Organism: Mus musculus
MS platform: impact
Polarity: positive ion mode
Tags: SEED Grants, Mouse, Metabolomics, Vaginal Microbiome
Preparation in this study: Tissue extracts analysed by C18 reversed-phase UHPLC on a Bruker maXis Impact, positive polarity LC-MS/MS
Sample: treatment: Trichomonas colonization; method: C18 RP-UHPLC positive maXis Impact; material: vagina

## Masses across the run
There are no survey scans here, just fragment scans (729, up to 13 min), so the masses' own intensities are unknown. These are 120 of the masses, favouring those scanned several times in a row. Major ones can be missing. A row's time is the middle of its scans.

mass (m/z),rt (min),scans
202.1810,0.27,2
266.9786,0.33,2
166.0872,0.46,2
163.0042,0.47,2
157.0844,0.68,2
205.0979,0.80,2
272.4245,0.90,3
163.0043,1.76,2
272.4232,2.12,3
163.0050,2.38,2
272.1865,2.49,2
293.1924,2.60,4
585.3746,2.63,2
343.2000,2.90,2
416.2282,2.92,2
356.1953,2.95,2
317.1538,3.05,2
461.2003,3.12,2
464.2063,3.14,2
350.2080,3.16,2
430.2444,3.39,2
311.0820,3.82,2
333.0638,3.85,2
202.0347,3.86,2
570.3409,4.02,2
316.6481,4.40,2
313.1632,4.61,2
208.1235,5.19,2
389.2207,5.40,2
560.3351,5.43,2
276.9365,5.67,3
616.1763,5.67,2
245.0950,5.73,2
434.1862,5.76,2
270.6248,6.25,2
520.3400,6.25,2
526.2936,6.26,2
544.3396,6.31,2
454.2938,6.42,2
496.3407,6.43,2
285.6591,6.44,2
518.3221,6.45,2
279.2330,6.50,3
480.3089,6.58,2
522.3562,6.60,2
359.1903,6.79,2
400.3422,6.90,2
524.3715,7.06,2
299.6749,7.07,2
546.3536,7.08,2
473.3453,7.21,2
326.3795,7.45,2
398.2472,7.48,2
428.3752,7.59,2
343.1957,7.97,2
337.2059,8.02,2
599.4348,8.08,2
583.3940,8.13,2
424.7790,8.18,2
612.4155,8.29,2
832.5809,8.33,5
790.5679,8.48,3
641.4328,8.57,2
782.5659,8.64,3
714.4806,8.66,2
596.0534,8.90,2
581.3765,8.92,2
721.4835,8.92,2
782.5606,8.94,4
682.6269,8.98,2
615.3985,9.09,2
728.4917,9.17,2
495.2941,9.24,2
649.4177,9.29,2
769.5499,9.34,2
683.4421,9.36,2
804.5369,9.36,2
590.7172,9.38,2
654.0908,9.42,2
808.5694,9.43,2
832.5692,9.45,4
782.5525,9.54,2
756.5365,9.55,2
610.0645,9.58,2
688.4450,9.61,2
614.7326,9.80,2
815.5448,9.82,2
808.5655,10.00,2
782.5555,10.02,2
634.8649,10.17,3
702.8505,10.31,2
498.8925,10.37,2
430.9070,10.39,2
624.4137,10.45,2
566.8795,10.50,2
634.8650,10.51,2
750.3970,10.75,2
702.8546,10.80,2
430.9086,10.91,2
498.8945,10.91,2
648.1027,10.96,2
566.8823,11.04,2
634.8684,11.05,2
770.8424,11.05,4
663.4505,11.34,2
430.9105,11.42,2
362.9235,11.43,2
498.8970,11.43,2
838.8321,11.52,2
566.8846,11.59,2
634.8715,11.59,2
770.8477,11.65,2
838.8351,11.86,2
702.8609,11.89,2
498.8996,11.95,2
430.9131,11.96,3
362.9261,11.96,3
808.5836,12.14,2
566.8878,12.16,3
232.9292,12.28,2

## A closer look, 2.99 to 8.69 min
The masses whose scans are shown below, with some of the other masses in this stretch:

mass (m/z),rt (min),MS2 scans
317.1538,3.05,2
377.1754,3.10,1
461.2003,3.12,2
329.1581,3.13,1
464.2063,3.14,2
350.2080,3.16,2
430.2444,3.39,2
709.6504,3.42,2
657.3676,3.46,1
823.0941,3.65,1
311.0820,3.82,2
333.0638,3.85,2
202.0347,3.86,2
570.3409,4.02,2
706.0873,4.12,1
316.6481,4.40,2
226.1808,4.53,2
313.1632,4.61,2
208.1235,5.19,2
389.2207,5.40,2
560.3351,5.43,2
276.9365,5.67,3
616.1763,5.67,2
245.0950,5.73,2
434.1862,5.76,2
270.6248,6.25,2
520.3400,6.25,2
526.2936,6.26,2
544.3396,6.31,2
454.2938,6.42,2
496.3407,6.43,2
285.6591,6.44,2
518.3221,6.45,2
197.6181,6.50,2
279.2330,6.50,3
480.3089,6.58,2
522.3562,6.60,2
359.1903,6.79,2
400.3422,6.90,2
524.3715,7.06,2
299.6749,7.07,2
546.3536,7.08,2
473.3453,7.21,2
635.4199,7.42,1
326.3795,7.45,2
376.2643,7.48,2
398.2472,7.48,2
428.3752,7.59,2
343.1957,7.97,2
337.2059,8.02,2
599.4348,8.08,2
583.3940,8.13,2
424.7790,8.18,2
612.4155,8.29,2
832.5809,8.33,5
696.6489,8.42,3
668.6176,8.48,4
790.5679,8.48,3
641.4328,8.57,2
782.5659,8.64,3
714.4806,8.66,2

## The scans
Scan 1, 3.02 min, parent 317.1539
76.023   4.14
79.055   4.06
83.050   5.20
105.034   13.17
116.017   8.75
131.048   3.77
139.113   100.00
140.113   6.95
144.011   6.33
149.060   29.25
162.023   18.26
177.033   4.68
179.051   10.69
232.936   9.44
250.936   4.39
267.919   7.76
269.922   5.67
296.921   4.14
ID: C14H25N2O4S+; most likely C14H24N2O4S as [M+H]+. No structure assigned. Estimated probability 0.77.
Annotated peaks: 79.055 C6H7+ | 83.050 C5H7O+ | 105.034 C7H5O+ | 116.017 C4H6NOS+ | 139.113 C9H15O+ | 144.011 C5H6NO2S+ | 149.060 C9H9O2+ | 162.023 C5H8NO3S+ | 177.033 C5H9N2O3S+

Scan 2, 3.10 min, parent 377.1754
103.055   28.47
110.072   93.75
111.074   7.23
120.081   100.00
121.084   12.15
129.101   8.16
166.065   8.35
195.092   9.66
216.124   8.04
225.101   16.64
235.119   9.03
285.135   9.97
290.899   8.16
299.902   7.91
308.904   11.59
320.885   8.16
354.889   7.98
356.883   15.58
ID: Low-mass fragments fit 120.081 C8H10N+, 103.055 C8H7+.

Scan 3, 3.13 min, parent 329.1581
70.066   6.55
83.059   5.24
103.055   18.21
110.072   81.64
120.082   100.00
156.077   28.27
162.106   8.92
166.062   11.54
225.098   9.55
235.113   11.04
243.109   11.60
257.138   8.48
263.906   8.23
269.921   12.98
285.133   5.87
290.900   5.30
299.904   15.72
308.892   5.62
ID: Low-mass fragments fit 120.082 C8H10N+, 103.055 C8H7+, 70.066 C4H8N+.

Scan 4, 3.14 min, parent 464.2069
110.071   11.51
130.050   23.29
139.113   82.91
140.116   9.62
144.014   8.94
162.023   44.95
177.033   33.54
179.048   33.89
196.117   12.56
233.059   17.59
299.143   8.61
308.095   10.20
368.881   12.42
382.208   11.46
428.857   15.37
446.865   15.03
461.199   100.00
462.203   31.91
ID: Composition C19H34N3O8S+; not identified further. Estimated probability 0.94.
Annotated peaks: 110.071 C5H8N3+ | 130.050 C5H8NO3+ | 139.113 C9H15O+ | 162.023 C5H8NO3S+ | 179.048 C5H11N2O3S+ | 196.117 C11H18NS+ | 299.143 C14H23N2O3S+

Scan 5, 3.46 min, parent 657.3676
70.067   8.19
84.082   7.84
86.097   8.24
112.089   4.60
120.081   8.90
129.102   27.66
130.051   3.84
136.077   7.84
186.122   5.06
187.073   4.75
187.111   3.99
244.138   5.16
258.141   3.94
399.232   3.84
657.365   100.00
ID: Low-mass fragments fit 136.077 C8H10NO+, 130.051 C5H8NO3+, 120.081 C8H10N+, 86.097 C5H12N+, 84.082 C5H10N+.

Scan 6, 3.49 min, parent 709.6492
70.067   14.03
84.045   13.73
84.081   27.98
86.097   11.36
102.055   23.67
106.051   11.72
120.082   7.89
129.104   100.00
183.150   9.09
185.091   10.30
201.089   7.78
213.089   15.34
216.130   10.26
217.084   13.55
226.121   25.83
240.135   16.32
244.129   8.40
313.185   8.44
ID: Low-mass fragments fit 129.104 C6H13N2O+, 120.082 C8H10N+, 106.051 C3H8NO3+, 102.055 C4H8NO2+, 86.097 C5H12N+, 84.081 C5H10N+, 84.045 C4H6NO+.

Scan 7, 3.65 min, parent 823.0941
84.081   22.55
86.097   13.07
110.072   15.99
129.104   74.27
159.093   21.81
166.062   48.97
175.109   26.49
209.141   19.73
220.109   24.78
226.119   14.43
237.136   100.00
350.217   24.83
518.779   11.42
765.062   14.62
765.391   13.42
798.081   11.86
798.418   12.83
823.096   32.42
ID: Low-mass fragments fit 129.104 C6H13N2O+, 86.097 C5H12N+, 84.081 C5H10N+.

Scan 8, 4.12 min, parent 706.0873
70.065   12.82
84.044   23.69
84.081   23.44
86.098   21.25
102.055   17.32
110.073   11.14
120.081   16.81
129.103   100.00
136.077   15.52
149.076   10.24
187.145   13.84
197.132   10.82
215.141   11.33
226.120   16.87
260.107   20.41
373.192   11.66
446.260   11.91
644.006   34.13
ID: Low-mass fragments fit 129.103 C6H13N2O+, 120.081 C8H10N+, 102.055 C4H8NO2+, 86.098 C5H12N+, 84.081 C5H10N+, 84.044 C4H6NO+, 70.065 C4H8N+.

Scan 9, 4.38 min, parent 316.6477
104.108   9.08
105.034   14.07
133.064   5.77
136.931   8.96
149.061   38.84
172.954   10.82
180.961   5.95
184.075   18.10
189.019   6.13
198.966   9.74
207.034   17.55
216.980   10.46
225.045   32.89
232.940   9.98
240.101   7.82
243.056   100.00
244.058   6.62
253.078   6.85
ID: Low-mass fragments fit 104.108 C5H14NO+.

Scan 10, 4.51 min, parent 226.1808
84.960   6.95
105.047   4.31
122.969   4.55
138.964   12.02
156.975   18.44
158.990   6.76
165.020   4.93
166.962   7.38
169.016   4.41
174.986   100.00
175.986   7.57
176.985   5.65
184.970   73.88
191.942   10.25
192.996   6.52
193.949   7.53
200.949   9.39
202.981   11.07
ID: Likely inorganic or metal-containing ion. Estimated probability 0.80.

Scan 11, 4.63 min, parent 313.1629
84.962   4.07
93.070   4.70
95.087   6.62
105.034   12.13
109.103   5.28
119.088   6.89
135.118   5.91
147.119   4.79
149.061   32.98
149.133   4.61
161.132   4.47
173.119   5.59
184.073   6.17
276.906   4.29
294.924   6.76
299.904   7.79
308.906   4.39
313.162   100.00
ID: Ion formula probably C14H26NaO6+. Estimated probability 0.52.
Annotated peaks: 93.070 C7H9+ | 95.087 C7H11+ | 105.034 C7H5O+ | 135.118 C10H15+ | 149.061 C9H9O2+ | 149.133 C11H17+ | 161.132 C12H17+ | 313.162 C14H26NaO6+ precursor

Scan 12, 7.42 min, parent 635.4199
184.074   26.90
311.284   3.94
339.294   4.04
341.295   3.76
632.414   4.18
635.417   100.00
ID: Ion formula probably C35H60N2O6P+. Estimated probability 0.53.
Annotated peaks: 184.074 C5H15NO4P+ | 341.295 C23H37N2+ | 635.417 C35H60N2O6P+ precursor

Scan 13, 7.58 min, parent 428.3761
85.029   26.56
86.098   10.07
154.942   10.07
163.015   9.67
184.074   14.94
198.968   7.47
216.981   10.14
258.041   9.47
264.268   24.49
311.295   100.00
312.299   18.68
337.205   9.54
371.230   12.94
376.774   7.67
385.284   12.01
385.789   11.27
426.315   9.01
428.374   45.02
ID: Ion formula probably C25H50NO4+. Estimated probability 0.80.
Annotated peaks: 85.029 C4H5O2+ | 86.098 C5H12N+ | 264.268 C18H34N+ | 311.295 C20H39O2+ | 428.374 C25H50NO4+ precursor

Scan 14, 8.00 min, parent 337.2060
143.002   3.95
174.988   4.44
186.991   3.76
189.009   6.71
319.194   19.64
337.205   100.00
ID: C19H30ClN2O+; most likely C19H29ClN2O as [M+H]+. No structure assigned. This scan alone may not settle the call. Estimated probability 0.72.
Possible structures for C19H29ClN2O [M+H]+ (probability): CN1CCN(CC(c2cccc(Cl)c2)C2(O)CCCCC2)CC1, p=0.37 | something else, p=0.63
Annotated peaks: 143.002 C5H4ClN2O+ | 319.194 C19H28ClN2+ loss of H2O | 337.205 C19H30ClN2O+ precursor

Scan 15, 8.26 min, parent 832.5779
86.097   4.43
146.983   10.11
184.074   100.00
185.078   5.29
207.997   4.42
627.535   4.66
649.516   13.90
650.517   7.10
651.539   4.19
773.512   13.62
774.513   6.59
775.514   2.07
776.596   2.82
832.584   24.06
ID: Ion formula probably C46H84NNaO8P+. This scan alone may not settle the call. Estimated probability 0.61.
Annotated peaks: 86.097 C5H12N+ | 146.983 C2H5NaO4P+ | 773.512 C43H75NaO8P+ loss of C3H9N | 832.584 C46H84NNaO8P+ precursor

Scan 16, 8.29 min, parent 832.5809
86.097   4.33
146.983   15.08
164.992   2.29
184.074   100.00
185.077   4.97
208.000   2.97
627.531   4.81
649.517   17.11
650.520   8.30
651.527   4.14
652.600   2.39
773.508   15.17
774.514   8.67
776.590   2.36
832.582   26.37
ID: Ion formula probably C46H84NNaO8P+. Estimated probability 0.61.
Annotated peaks: 86.097 C5H12N+ | 146.983 C2H5NaO4P+ | 773.508 C43H75NaO8P+ loss of C3H9N | 832.582 C46H84NNaO8P+ precursor

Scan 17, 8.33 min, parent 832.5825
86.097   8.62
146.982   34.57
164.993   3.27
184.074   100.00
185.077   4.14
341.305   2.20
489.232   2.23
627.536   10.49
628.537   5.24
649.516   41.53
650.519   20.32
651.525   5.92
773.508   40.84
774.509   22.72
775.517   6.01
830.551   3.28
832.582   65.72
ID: Ion formula probably C46H84NNaO8P+. Estimated probability 0.61.
Annotated peaks: 86.097 C5H12N+ | 146.982 C2H5NaO4P+ | 773.508 C43H75NaO8P+ loss of C3H9N | 774.509 C42H74NNaO8P+ loss of C4H10 | 832.582 C46H84NNaO8P+ precursor

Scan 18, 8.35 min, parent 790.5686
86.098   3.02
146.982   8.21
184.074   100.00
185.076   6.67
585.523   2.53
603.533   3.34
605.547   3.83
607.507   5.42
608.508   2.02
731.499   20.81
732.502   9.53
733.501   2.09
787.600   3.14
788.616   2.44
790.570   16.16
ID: Ion formula probably C44H82NNaO7P+. Estimated probability 0.74.
Annotated peaks: 146.982 C2H5NaO4P+ | 731.499 C41H73NaO7P+ loss of C3H9N | 790.570 C44H82NNaO7P+ precursor

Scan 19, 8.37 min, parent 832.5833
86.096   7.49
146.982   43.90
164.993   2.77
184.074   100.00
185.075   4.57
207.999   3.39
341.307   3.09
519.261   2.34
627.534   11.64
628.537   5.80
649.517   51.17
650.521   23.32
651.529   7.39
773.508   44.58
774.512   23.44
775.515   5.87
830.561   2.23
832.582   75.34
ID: Ion formula probably C46H84NNaO8P+. Estimated probability 0.61.
Annotated peaks: 86.096 C5H12N+ | 146.982 C2H5NaO4P+ | 773.508 C43H75NaO8P+ loss of C3H9N | 774.512 C42H74NNaO8P+ loss of C4H10 | 832.582 C46H84NNaO8P+ precursor

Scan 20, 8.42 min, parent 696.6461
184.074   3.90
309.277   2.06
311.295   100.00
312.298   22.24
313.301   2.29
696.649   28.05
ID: Ion formula probably C43H86NO5+. Estimated probability 0.61.
Possible structures for C43H86NO5 [M]+ (probability): 2-hydroxyethyl-methyl-bis(2-octadecanoyloxyethyl)azanium, CCCCCCCCCCCCCCCCCC(=O)OCC[N+](C)(CCO)CCOC(=O)CCCCCCCCCCCCCCCCC, p=0.48 | something else, p=0.52
Annotated peaks: 311.295 C20H39O2+ | 696.649 C43H86NO5+ precursor

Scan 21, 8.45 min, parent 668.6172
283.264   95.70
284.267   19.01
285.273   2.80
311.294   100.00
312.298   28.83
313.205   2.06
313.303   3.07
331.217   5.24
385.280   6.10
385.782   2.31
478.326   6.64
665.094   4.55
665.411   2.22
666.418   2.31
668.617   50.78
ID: Ranked ion formulas (unconfirmed): C41H82NO5+, score 0.29.

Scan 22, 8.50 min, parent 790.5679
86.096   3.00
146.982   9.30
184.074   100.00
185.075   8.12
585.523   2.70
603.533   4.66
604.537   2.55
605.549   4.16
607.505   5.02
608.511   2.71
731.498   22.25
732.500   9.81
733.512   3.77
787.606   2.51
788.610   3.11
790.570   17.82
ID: Ion formula probably C44H82NNaO7P+. Estimated probability 0.74.
Annotated peaks: 146.982 C2H5NaO4P+ | 731.498 C41H73NaO7P+ loss of C3H9N | 790.570 C44H82NNaO7P+ precursor

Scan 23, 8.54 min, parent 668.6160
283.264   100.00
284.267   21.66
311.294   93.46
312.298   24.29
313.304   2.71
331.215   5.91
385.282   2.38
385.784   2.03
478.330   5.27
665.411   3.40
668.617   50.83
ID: Ion formula probably C41H82NO5+.
Annotated peaks: 283.264 C18H35O2+ | 311.294 C20H39O2+ | 668.617 C41H82NO5+ precursor

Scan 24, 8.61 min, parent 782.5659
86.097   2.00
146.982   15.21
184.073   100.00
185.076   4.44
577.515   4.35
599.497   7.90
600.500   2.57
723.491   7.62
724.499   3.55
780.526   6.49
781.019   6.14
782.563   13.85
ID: Ion formula probably C42H82NNaO8P+. Estimated probability 0.64.
Annotated peaks: 146.982 C2H5NaO4P+ | 723.491 C39H73NaO8P+ loss of C3H9N | 782.563 C42H82NNaO8P+ precursor

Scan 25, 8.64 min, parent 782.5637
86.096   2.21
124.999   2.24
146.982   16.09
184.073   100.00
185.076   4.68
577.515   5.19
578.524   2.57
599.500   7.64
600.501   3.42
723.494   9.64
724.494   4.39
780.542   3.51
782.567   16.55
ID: Ion formula probably C42H82NNaO8P+. Estimated probability 0.64.
Annotated peaks: 146.982 C2H5NaO4P+ | 723.494 C39H73NaO8P+ loss of C3H9N | 724.494 C38H72NNaO8P+ loss of C4H10 | 782.567 C42H82NNaO8P+ precursor

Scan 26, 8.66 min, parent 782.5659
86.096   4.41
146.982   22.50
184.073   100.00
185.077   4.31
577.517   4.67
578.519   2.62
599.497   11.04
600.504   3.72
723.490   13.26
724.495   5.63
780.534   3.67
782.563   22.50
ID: Ion formula probably C42H82NNaO8P+. Estimated probability 0.64.
Annotated peaks: 86.096 C5H12N+ | 146.982 C2H5NaO4P+ | 782.563 C42H82NNaO8P+ precursor

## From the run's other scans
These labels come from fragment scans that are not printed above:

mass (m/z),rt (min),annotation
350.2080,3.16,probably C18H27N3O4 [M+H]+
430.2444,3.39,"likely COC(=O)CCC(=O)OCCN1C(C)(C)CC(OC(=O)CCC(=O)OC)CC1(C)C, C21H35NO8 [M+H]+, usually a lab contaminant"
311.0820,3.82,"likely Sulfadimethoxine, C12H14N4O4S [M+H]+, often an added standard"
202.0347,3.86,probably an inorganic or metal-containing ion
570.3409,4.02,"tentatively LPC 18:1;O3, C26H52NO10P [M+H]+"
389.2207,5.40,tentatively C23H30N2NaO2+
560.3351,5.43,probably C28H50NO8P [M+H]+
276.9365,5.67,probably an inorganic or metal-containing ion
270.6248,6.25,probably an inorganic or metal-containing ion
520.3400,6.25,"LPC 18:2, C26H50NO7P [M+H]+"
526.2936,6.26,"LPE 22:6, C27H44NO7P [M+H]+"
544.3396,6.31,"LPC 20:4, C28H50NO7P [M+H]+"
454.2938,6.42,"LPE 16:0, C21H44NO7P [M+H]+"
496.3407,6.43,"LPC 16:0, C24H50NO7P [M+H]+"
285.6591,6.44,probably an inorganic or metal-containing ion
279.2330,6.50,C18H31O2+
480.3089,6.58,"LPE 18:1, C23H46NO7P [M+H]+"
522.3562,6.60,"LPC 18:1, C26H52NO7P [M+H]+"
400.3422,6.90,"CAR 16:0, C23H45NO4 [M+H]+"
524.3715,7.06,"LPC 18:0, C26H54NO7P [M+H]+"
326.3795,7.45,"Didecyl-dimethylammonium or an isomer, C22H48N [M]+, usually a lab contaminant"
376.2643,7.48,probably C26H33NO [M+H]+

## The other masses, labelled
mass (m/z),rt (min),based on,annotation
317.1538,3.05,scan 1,probably C14H24N2O4S [M+H]+
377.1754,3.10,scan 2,unassigned
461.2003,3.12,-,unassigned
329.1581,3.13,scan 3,unassigned
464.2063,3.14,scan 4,C19H34N3O8S+
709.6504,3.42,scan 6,unassigned
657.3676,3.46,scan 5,unassigned
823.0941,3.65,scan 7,unassigned
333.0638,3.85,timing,"probably [M+Na]+ of the molecule that gives 311.0820 (likely Sulfadimethoxine), often an added standard"
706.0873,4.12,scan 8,unassigned
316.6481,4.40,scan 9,unassigned
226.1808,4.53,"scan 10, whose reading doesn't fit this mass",unassigned
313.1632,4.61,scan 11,tentatively C14H26NaO6+
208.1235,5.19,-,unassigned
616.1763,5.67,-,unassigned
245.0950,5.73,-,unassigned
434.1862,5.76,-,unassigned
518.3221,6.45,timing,probably [M+Na]+ of the molecule that gives 496.3407 (LPC 16:0)
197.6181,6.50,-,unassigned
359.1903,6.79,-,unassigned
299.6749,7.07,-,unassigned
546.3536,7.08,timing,probably [M+Na]+ of the molecule that gives 524.3715 (LPC 18:0)
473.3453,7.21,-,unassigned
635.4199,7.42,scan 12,tentatively C35H60N2O6P+
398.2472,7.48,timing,probably [M+Na]+ of the molecule that gives 376.2643 (C26H33NO)
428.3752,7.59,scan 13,tentatively C25H50NO4+
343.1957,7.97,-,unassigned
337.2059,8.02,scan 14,probably C19H29ClN2O [M+H]+
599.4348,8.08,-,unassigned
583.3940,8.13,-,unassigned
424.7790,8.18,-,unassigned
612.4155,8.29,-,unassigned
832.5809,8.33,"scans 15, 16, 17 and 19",tentatively C46H84NNaO8P+
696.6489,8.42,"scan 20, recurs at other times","tentatively C43H86NO5+ (perhaps background, or a peak's tail)"
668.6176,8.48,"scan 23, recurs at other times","tentatively C41H82NO5+ (perhaps background, or a peak's tail)"
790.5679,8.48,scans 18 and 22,tentatively C44H82NNaO7P+
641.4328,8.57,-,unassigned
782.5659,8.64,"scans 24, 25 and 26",tentatively C42H82NNaO8P+
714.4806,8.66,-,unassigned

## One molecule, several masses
- At 3.82 min, 2 masses probably come from one molecule, likely Sulfadimethoxine (C12H14N4O4S), often an added standard: 311.0820 [M+H]+ and 333.0638 [M+Na]+.
- At 6.43 min, 2 masses probably come from one molecule, LPC 16:0 (C24H50NO7P): 496.3407 [M+H]+ and 518.3221 [M+Na]+.
- At 7.06 min, 2 masses probably come from one molecule, LPC 18:0 (C26H54NO7P): 524.3715 [M+H]+ and 546.3536 [M+Na]+.
- At 7.48 min, 2 masses probably come from one molecule, C26H33NO: 376.2643 [M+H]+ and 398.2472 [M+Na]+.